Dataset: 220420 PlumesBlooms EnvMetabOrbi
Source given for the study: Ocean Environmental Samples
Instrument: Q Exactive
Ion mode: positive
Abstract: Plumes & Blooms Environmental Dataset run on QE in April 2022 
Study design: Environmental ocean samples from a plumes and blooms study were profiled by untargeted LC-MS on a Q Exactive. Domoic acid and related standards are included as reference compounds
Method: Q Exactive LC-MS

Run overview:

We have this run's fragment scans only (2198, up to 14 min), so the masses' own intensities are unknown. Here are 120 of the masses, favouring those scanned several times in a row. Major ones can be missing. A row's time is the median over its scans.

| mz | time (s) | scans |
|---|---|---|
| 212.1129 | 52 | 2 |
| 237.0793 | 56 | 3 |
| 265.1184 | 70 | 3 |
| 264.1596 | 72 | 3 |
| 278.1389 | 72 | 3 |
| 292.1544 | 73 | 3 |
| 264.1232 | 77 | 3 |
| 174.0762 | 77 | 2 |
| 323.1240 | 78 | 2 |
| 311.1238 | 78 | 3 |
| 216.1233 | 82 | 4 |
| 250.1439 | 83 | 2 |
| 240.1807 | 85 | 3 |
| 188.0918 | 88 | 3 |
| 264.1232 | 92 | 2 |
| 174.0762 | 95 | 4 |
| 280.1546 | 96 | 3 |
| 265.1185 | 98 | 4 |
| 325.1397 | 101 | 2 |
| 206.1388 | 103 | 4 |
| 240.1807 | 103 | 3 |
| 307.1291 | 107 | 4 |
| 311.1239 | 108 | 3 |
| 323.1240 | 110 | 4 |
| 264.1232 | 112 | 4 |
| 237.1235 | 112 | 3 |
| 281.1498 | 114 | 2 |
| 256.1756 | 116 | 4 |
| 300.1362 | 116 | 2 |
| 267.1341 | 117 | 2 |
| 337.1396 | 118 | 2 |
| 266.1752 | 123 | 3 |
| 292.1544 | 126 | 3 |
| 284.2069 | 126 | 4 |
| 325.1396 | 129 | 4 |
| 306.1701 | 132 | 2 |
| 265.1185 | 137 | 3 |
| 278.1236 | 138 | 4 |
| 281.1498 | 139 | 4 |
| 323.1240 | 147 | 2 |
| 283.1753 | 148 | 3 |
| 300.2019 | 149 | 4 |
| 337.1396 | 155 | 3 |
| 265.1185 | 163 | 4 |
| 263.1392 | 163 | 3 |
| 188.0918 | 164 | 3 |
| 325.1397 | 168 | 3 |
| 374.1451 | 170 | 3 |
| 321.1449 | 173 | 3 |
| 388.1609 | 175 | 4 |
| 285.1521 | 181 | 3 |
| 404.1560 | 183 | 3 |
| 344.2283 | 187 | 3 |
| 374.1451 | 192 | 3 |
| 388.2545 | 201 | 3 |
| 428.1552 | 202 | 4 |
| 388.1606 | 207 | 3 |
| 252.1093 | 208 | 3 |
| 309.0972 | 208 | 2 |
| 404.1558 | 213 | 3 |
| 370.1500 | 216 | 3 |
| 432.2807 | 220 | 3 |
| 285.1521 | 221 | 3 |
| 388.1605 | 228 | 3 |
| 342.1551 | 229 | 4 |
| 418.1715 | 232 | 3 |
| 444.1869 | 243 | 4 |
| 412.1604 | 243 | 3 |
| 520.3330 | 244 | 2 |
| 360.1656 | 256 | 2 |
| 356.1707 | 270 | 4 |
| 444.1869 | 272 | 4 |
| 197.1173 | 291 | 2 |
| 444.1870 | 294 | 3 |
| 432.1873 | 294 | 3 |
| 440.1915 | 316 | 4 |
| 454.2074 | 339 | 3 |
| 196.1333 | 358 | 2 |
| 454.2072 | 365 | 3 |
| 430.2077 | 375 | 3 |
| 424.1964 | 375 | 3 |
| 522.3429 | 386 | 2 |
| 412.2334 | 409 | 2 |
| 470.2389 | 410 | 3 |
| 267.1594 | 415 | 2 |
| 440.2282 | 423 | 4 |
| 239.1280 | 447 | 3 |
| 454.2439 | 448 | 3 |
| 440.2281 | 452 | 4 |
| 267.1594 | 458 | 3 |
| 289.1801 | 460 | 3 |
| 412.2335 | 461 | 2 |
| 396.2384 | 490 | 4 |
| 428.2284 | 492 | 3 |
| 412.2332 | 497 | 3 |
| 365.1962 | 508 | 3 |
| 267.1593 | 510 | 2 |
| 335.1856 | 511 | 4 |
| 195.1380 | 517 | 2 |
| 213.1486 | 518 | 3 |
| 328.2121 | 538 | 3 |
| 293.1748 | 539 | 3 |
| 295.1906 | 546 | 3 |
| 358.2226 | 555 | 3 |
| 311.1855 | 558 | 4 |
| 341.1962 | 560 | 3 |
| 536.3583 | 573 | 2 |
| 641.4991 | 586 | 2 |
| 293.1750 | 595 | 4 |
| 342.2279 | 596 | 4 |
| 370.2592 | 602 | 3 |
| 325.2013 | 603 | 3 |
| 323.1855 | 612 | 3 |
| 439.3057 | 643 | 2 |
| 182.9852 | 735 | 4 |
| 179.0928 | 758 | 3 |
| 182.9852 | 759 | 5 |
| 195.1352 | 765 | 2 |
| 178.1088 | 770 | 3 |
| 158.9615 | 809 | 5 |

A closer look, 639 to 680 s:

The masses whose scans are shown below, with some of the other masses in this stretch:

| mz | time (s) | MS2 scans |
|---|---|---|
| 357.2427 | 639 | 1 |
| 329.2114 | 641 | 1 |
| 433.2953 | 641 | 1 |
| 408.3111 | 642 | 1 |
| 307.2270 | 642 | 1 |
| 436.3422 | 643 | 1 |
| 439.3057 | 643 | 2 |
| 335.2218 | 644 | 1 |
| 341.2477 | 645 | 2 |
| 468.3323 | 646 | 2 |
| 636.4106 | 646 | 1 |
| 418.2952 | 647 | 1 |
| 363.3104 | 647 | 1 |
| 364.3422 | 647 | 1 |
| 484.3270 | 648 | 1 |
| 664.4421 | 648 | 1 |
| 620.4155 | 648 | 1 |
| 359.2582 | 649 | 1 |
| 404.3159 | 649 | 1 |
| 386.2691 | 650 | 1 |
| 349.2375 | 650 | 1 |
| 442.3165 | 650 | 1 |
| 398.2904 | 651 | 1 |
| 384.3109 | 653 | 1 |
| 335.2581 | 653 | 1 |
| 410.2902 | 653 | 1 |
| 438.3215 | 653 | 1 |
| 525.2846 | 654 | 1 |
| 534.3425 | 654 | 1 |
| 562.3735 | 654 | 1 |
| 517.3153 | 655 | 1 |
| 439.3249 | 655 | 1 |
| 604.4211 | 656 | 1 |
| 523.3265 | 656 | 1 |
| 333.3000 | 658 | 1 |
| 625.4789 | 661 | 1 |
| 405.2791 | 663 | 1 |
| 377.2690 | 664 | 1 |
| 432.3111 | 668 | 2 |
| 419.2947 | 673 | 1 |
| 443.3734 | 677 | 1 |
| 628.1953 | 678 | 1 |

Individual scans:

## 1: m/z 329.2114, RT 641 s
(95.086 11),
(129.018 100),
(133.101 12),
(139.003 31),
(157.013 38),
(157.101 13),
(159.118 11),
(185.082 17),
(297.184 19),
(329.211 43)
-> Likely formula C21H28O3 ([M+H]+, ion C21H29O3+). Some main peaks are unassigned, so the spectrum may be mixed.

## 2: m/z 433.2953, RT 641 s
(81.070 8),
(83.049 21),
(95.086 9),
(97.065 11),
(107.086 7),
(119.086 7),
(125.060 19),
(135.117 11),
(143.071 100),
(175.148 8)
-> Ion formula C26H41O5+; adduct and structure open.
Peaks:
175.148 = C13H19+
143.071 = C7H11O3+
135.117 = C10H15+
125.060 = C7H9O2+
119.086 = C9H11+
107.086 = C8H11+
97.065 = C6H9O+
95.086 = C7H11+
83.049 = C5H7O+
81.070 = C6H9+

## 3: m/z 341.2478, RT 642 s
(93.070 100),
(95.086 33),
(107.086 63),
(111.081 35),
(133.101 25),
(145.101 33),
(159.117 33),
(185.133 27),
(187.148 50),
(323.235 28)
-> Ion formula C23H33O2+; adduct and structure open.
Peaks:
187.148 = C14H19+
185.133 = C14H17+
159.117 = C12H15+
111.081 = C7H11O+
107.086 = C8H11+
95.086 = C7H11+
93.070 = C7H9+

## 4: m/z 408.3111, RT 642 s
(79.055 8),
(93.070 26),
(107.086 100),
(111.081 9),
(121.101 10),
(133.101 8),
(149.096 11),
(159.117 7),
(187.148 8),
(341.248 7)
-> Ion formula C24H42NO4+; adduct and structure open.
Peaks:
341.248 = C23H33O2+
187.148 = C14H19+
159.117 = C12H15+
149.096 = C10H13O+
121.101 = C9H13+
111.081 = C7H11O+
107.086 = C8H11+
93.070 = C7H9+
79.055 = C6H7+

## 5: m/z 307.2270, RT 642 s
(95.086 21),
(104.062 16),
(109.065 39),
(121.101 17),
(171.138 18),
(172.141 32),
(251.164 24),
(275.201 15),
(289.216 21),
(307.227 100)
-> Ion formula C19H31O3+; adduct and structure open.
Peaks:
307.227 = C19H31O3+ precursor
289.216 = C19H29O2+ (loss of H2O)
275.201 = C18H27O2+ (loss of CH4O)
251.164 = C15H23O3+ (loss of C4H8)
171.138 = C10H19O2+
121.101 = C9H13+
109.065 = C7H9O+
104.062 = C8H8+•
95.086 = C7H11+

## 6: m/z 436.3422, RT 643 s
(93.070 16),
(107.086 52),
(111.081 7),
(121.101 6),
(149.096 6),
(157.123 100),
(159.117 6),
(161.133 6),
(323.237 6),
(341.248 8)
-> Ion formula C26H46NO4+; adduct and structure open.
Peaks:
341.248 = C23H33O2+
323.237 = C23H31O+
161.133 = C12H17+
159.117 = C12H15+
157.123 = C9H17O2+
149.096 = C10H13O+
121.101 = C9H13+
111.081 = C7H11O+
107.086 = C8H11+
93.070 = C7H9+

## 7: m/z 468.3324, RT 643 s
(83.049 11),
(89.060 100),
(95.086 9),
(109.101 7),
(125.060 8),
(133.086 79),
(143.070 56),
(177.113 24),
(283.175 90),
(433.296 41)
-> Likely formula C26H42O6 ([M+NH4]+, ion C26H46NO6+).
Peaks:
433.296 = C26H41O5+ (loss of H2O + NH3)
143.070 = C7H11O3+
125.060 = C7H9O2+
109.101 = C8H13+
95.086 = C7H11+
83.049 = C5H7O+

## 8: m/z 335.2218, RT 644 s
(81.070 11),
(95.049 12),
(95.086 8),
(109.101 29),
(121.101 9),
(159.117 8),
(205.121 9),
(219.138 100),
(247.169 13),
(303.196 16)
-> Likely formula C20H30O4 ([M+H]+, ion C20H31O4+).
Peaks:
303.196 = C19H27O3+ (loss of CH4O)
247.169 = C16H23O2+ (loss of C4H8O2)
219.138 = C14H19O2+
159.117 = C12H15+
121.101 = C9H13+
109.101 = C8H13+
95.086 = C7H11+
95.049 = C6H7O+
81.070 = C6H9+

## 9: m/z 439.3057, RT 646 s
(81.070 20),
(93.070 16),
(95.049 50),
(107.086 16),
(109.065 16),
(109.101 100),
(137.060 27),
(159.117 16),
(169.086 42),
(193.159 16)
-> Ion formula C25H43O6+; adduct and structure open.
Peaks:
193.159 = C13H21O+
169.086 = C9H13O3+
159.117 = C12H15+
137.060 = C8H9O2+
109.101 = C8H13+
109.065 = C7H9O+
107.086 = C8H11+
95.049 = C6H7O+
93.070 = C7H9+
81.070 = C6H9+

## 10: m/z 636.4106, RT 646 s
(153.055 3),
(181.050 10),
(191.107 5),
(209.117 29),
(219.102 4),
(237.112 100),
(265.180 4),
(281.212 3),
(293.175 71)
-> Ion formula probably C35H58NO9+.
Peaks:
293.175 = C17H25O4+
265.180 = C16H25O3+
237.112 = C13H17O4+
219.102 = C13H15O3+
209.117 = C12H17O3+
191.107 = C12H15O2+
181.050 = C9H9O4+

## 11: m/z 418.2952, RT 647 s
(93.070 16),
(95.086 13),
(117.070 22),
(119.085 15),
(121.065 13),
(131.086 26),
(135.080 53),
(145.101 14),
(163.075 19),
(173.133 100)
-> Ion formula C25H40NO4+; adduct and structure open.
Peaks:
173.133 = C13H17+
163.075 = C10H11O2+
135.080 = C9H11O+
131.086 = C10H11+
121.065 = C8H9O+
119.085 = C9H11+
117.070 = C9H9+
95.086 = C7H11+
93.070 = C7H9+

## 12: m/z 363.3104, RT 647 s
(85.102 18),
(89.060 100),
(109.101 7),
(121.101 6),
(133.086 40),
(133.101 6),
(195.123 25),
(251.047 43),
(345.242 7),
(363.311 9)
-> [M+H]+ of C20H42O5; a weak lead is 3,6,9,12-Tetraoxatetracosan-1-ol, CCCCCCCCCCCCOCCOCCOCCOCCO or something close to it. Likely class: Organooxygen compounds.
Peaks:
363.311 = C20H43O5+ precursor
195.123 = C8H19O5+
121.101 = C9H13+
109.101 = C8H13+
85.102 = C6H13+

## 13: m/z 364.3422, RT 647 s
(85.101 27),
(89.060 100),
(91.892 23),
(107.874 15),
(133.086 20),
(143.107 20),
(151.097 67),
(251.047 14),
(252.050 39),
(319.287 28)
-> Likely formula C20H42O4 ([M+NH4]+, ion C20H46NO4+). Likely class: Organooxygen compounds.
Structure candidates for C20H42O4 [M+NH4]+, most likely first:
52% 2-[2-(2-tetradecoxyethoxy)ethoxy]ethanol, CCCCCCCCCCCCCCOCCOCCOCCO
48% not listed
Peaks:
151.097 = C6H15O4+
143.107 = C8H15O2+
85.101 = C6H13+

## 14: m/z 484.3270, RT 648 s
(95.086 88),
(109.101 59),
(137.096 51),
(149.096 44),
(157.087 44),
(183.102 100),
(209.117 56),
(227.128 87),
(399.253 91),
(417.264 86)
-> Likely formula C26H42O7 ([M+NH4]+, ion C26H46NO7+).
Peaks:
417.264 = C25H37O5+
399.253 = C25H35O4+
227.128 = C12H19O4+
209.117 = C12H17O3+
183.102 = C10H15O3+
157.087 = C8H13O3+
149.096 = C10H13O+
137.096 = C9H13O+
109.101 = C8H13+
95.086 = C7H11+

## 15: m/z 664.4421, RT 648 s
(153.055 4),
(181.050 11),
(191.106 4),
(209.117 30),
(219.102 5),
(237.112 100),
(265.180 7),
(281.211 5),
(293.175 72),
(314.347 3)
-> Tentative formulas, best first: C37H62NO9+, score 0.78. If C37H62NO9+: assigned ions: 293.175 C17H25O4+, 281.211 C17H29O3+, 265.180 C16H25O3+, 237.112 C13H17O4+, 219.102 C13H15O3+, 209.117 C12H17O3+, 181.050 C9H9O4+.

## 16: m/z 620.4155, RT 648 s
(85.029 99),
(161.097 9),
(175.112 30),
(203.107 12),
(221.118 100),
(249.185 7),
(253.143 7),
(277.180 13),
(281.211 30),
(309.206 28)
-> Likely formula C35H54O8 ([M+NH4]+, ion C35H58NO8+).
Peaks:
309.206 = C18H29O4+
281.211 = C17H29O3+
277.180 = C17H25O3+
253.143 = C14H21O4+
249.185 = C16H25O2+
221.118 = C13H17O3+
203.107 = C13H15O2+
175.112 = C12H15O+
161.097 = C11H13O+
85.029 = C4H5O2+

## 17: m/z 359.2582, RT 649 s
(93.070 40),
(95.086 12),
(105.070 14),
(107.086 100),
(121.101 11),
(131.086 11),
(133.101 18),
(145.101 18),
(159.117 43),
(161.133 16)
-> Likely formula C23H34O3 ([M+H]+, ion C23H35O3+).
Peaks:
161.133 = C12H17+
159.117 = C12H15+
131.086 = C10H11+
121.101 = C9H13+
107.086 = C8H11+
105.070 = C8H9+
95.086 = C7H11+
93.070 = C7H9+

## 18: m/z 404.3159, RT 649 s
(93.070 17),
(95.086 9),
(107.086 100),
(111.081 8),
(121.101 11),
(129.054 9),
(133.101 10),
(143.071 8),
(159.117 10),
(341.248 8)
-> Ion formula C25H42NO3+; adduct and structure open.
Peaks:
341.248 = C23H33O2+
159.117 = C12H15+
143.071 = C7H11O3+
129.054 = C6H9O3+
121.101 = C9H13+
111.081 = C7H11O+
107.086 = C8H11+
95.086 = C7H11+
93.070 = C7H9+

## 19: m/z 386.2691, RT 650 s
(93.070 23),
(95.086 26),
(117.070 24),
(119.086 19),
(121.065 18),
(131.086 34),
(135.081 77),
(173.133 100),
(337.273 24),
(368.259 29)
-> Ion formula C24H36NO3+; adduct and structure open.
Peaks:
368.259 = C24H34NO2+ (loss of H2O)
173.133 = C13H17+
135.081 = C9H11O+
131.086 = C10H11+
121.065 = C8H9O+
119.086 = C9H11+
117.070 = C9H9+
95.086 = C7H11+
93.070 = C7H9+

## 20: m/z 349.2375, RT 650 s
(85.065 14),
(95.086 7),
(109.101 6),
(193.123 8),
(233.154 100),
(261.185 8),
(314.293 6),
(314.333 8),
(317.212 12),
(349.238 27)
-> Likely formula C21H32O4 ([M+H]+, ion C21H33O4+).
Peaks:
349.238 = C21H33O4+ precursor
317.212 = C20H29O3+ (loss of CH4O)
261.185 = C17H25O2+ (loss of C4H8O2)
233.154 = C15H21O2+
193.123 = C12H17O2+
109.101 = C8H13+
95.086 = C7H11+
85.065 = C5H9O+

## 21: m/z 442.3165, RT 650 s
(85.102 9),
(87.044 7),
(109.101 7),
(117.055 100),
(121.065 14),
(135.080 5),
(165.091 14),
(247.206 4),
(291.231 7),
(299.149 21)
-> [M+NH4]+ of C24H40O6; a weak lead is CCCCCCCCCc1ccc(OCCOCCOCCOCC(=O)OC)cc1 or something close to it. Likely class: Phenol ethers.
Structure candidates for C24H40O6 [M+NH4]+, most likely first:
43% CCCCCCCCCc1ccc(OCCOCCOCCOCC(=O)OC)cc1
4% CCCCCCC(C)(C)c1ccc(OCCOCCOCCOCC(=O)OC)cc1 (in silico)
53% not listed
Peaks:
299.149 = C15H23O6+
291.231 = C19H31O2+
247.206 = C17H27O+
165.091 = C10H13O2+
135.080 = C9H11O+
121.065 = C8H9O+
117.055 = C5H9O3+
109.101 = C8H13+
87.044 = C4H7O2+
85.102 = C6H13+

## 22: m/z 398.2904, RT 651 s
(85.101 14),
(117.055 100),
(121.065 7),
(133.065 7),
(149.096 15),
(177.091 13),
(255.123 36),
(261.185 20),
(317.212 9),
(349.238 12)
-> Likely formula C22H36O5 ([M+NH4]+, ion C22H40NO5+).
Peaks:
349.238 = C21H33O4+
317.212 = C20H29O3+
255.123 = C13H19O5+
177.091 = C11H13O2+
149.096 = C10H13O+
133.065 = C9H9O+
121.065 = C8H9O+
117.055 = C5H9O3+
85.101 = C6H13+

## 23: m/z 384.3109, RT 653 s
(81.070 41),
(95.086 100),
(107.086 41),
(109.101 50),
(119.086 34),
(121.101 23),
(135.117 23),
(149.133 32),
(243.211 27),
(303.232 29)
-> Likely formula C22H38O4 ([M+NH4]+, ion C22H42NO4+). Likely class: Prenol lipids.
Peaks:
303.232 = C20H31O2+
149.133 = C11H17+
135.117 = C10H15+
121.101 = C9H13+
119.086 = C9H11+
109.101 = C8H13+
107.086 = C8H11+
95.086 = C7H11+
81.070 = C6H9+

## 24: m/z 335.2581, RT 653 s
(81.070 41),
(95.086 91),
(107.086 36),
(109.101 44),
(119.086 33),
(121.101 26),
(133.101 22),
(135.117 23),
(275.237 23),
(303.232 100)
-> Ion formula C21H35O3+; adduct and structure open.
Peaks:
303.232 = C20H31O2+ (loss of CH4O)
275.237 = C19H31O+ (loss of C2H4O2)
135.117 = C10H15+
121.101 = C9H13+
119.086 = C9H11+
109.101 = C8H13+
107.086 = C8H11+
95.086 = C7H11+
81.070 = C6H9+

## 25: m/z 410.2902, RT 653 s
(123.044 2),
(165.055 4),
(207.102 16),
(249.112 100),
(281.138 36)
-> Ion formula probably C23H40NO5+. A better scan would help confirm this. Some main peaks are unassigned, so the spectrum may be mixed.

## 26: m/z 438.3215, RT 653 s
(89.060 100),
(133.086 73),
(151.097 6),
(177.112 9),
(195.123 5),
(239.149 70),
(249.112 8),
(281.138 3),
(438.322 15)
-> Ion formula probably C25H44NO5+. A better scan would help confirm this.
Peaks:
438.322 = C25H44NO5+ precursor
195.123 = C8H19O5+
151.097 = C6H15O4+

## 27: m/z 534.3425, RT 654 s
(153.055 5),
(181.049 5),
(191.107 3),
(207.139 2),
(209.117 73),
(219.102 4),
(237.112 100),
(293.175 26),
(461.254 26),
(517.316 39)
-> Likely formula C30H44O7 ([M+NH4]+, ion C30H48NO7+).
Peaks:
517.316 = C30H45O7+ (loss of NH3)
461.254 = C26H37O7+ (loss of C4H11N)
293.175 = C17H25O4+
237.112 = C13H17O4+
209.117 = C12H17O3+
181.049 = C9H9O4+
153.055 = C8H9O3+

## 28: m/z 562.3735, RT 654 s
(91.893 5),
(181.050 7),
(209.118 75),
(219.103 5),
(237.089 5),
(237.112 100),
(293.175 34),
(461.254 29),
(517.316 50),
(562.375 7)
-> Tentative formulas, best first: C32H52NO7+, score 0.68. If C32H52NO7+: assigned product ions: 517.316 C30H45O7+, 461.254 C26H37O7+, 293.175 C17H25O4+, 237.112 C13H17O4+, 219.103 C13H15O3+, 209.118 C12H17O3+, 181.050 C9H9O4+. Neutral losses: C2H7N to 517.316.

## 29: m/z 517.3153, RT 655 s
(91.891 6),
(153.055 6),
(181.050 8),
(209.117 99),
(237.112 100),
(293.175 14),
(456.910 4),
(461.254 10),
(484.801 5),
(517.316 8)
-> Elutes with scan 27, and the two masses fit one molecule, C30H44O7, as [M+NH4]+ there and [M+H]+ here. That would make the ion C30H45O7+.
Peaks:
517.316 = C30H45O7+ precursor
461.254 = C26H37O7+ (loss of C4H8)
293.175 = C17H25O4+
237.112 = C13H17O4+
209.117 = C12H17O3+
181.050 = C9H9O4+
153.055 = C8H9O3+

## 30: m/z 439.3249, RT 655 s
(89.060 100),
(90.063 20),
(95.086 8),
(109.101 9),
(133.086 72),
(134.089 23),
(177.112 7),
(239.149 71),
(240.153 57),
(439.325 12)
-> By mass alone: 109.101 C8H13+, 95.086 C7H11+, 89.060 C4H9O2+.

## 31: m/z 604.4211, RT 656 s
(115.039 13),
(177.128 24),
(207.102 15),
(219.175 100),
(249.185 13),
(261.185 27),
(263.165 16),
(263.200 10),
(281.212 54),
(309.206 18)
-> Likely formula C35H54O7 ([M+NH4]+, ion C35H58NO7+).
Peaks:
309.206 = C18H29O4+
281.212 = C17H29O3+
263.200 = C17H27O2+
263.165 = C16H23O3+
261.185 = C17H25O2+
249.185 = C16H25O2+
219.175 = C15H23O+
207.102 = C12H15O3+
177.128 = C12H17O+
115.039 = C5H7O3+

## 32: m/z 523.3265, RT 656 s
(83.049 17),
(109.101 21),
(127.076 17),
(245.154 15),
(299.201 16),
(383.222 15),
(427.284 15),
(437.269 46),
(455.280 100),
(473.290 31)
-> Likely formula C29H46O8 ([M+H]+, ion C29H47O8+).
Peaks:
473.290 = C28H41O6+
455.280 = C28H39O5+
437.269 = C28H37O4+
427.284 = C27H39O4+
299.201 = C20H27O2+
245.154 = C16H21O2+
127.076 = C7H11O2+
109.101 = C8H13+
83.049 = C5H7O+

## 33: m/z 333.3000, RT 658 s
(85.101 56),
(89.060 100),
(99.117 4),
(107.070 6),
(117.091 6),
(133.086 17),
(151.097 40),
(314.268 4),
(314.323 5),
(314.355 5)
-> [M+H]+ of C19H40O4; a weak lead is 2-[2-(2-tridecoxyethoxy)ethoxy]ethanol, CCCCCCCCCCCCCOCCOCCOCCO or something close to it. Likely class: Organooxygen compounds.
Peaks:
151.097 = C6H15O4+
117.091 = C6H13O2+
107.070 = C4H11O3+
99.117 = C7H15+
85.101 = C6H13+

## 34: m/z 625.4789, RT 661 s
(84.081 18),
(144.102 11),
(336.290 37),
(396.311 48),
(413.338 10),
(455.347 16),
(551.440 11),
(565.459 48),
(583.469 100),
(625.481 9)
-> Level 4: C35H64N2O7 | [M+H]+.
Peaks:
625.481 = C35H65N2O7+ precursor
583.469 = C33H63N2O6+ (loss of C2H2O)
565.459 = C33H61N2O5+ (loss of C2H4O2)
413.338 = C23H45N2O4+
396.311 = C23H42NO4+
336.290 = C21H38NO2+
144.102 = C7H14NO2+
84.081 = C5H10N+

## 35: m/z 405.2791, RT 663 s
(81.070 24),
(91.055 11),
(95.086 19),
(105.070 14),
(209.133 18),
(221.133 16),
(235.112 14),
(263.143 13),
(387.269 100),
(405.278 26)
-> Ion formula C28H37O2+; adduct and structure open.
Peaks:
405.278 = C28H37O2+ precursor
387.269 = C28H35O+ (loss of H2O)
263.143 = C19H19O+
235.112 = C17H15O+
221.133 = C17H17+
209.133 = C16H17+
105.070 = C8H9+
95.086 = C7H11+
91.055 = C7H7+
81.070 = C6H9+

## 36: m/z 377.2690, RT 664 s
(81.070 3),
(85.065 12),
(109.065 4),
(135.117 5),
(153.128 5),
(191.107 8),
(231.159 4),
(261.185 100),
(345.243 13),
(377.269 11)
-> Ion formula C23H37O4+; adduct and structure open.
Peaks:
377.269 = C23H37O4+ precursor
345.243 = C22H33O3+ (loss of CH4O)
261.185 = C17H25O2+
191.107 = C12H15O2+
153.128 = C10H17O+
135.117 = C10H15+
85.065 = C5H9O+

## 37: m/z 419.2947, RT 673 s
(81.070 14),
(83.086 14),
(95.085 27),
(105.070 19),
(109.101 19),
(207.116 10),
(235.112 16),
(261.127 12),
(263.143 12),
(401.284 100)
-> Ion formula C29H39O2+; adduct and structure open.
Peaks:
401.284 = C29H37O+ (loss of H2O)
263.143 = C19H19O+
261.127 = C19H17O+
235.112 = C17H15O+
207.116 = C16H15+
109.101 = C8H13+
105.070 = C8H9+
95.085 = C7H11+
83.086 = C6H11+
81.070 = C6H9+

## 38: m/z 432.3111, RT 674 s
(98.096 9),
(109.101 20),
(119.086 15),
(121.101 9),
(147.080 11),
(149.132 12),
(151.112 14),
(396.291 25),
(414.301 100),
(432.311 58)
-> Ion formula C26H42NO4+; adduct and structure open.
Peaks:
432.311 = C26H42NO4+ precursor
414.301 = C26H40NO3+ (loss of H2O)
396.291 = C26H38NO2+ (loss of 2 H2O)
151.112 = C10H15O+
149.132 = C11H17+
147.080 = C10H11O+
121.101 = C9H13+
119.086 = C9H11+
109.101 = C8H13+
98.096 = C6H12N+

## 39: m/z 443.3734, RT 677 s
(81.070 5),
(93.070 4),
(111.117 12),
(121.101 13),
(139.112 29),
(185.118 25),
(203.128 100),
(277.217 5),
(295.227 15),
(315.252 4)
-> Likely formula C26H50O5 ([M+H]+, ion C26H51O5+). Likely class: Fatty Acyls.
Peaks:
203.128 = C10H19O4+
185.118 = C10H17O3+
139.112 = C9H15O+
121.101 = C9H13+
111.117 = C8H15+
93.070 = C7H9+
81.070 = C6H9+

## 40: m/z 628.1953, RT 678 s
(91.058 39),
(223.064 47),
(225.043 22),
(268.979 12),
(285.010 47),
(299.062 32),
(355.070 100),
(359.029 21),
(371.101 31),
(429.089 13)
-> Reads as siloxane background ion.

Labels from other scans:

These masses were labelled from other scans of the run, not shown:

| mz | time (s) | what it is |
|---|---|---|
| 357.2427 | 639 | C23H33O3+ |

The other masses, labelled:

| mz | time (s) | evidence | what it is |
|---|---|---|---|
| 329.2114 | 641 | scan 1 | probably C21H28O3 [M+H]+ (the spectrum may be mixed) |
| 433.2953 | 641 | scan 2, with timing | probably [M+H-H2O]+ of the molecule that gives 468.3323 (C26H42O6) |
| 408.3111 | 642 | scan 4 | C24H42NO4+ |
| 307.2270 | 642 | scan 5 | C19H31O3+ |
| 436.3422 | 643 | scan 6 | C26H46NO4+ |
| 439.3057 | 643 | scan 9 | C25H43O6+ |
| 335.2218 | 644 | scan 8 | probably C20H30O4 [M+H]+ |
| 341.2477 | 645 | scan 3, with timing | probably [M+H-H2O]+ of the molecule that gives 359.2582 (C23H34O3) |
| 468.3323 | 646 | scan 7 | probably C26H42O6 [M+NH4]+ |
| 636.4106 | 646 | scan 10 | tentatively C35H58NO9+ |
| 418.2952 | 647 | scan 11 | C25H40NO4+ |
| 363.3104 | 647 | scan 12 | tentatively 3,6,9,12-Tetraoxatetracosan-1-ol or an isomer, C20H42O5 [M+H]+, usually a lab contaminant |
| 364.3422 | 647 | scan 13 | probably C20H42O4 [M+NH4]+ |
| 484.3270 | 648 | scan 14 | probably C26H42O7 [M+NH4]+ |
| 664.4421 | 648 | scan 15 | unknown |
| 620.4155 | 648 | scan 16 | probably C35H54O8 [M+NH4]+ |
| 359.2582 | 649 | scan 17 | probably C23H34O3 [M+H]+ |
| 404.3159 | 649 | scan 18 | C25H42NO3+ |
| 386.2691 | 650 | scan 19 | C24H36NO3+ |
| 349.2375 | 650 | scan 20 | probably C21H32O4 [M+H]+ |
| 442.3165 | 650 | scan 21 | tentatively CCCCCCCCCc1ccc(OCCOCCOCCOCC(=O)OC)cc1 or an isomer, C24H40O6 [M+NH4]+, usually a lab contaminant |
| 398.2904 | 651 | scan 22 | probably C22H36O5 [M+NH4]+ |
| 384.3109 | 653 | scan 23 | probably C22H38O4 [M+NH4]+ |
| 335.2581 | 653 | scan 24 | C21H35O3+ |
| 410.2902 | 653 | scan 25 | tentatively C23H40NO5+ (the spectrum may be mixed) |
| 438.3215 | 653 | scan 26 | tentatively C25H44NO5+ |
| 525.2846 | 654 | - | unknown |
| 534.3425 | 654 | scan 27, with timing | probably [M+NH4]+ of the molecule that gives 517.3153 (C30H44O7) |
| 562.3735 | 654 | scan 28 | unknown |
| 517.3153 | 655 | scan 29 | probably C30H44O7 [M+H]+ |
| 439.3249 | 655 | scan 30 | unknown |
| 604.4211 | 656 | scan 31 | probably C35H54O7 [M+NH4]+ |
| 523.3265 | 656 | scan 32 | probably C29H46O8 [M+H]+ |
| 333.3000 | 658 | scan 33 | tentatively 2-[2-(2-tridecoxyethoxy)ethoxy]ethanol or an isomer, C19H40O4 [M+H]+, usually a lab contaminant |
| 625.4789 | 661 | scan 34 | probably C35H64N2O7 [M+H]+ |
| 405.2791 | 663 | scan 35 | C28H37O2+ |
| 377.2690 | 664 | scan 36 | C23H37O4+ |
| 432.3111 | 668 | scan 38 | C26H42NO4+ |
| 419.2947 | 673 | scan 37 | C29H39O2+ |
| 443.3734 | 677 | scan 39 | probably C26H50O5 [M+H]+ |
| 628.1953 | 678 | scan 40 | probably a siloxane background ion |

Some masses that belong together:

- At 646 s, 2 masses probably come from one molecule, C26H42O6: 468.3323 [M+NH4]+ and 433.2953 [M+H-H2O]+.
- At 649 s, 2 masses probably come from one molecule, C23H34O3: 359.2582 [M+H]+ and 341.2477 [M+H-H2O]+.
- At 655 s, 2 masses probably come from one molecule, C30H44O7: 517.3153 [M+H]+ and 534.3425 [M+NH4]+.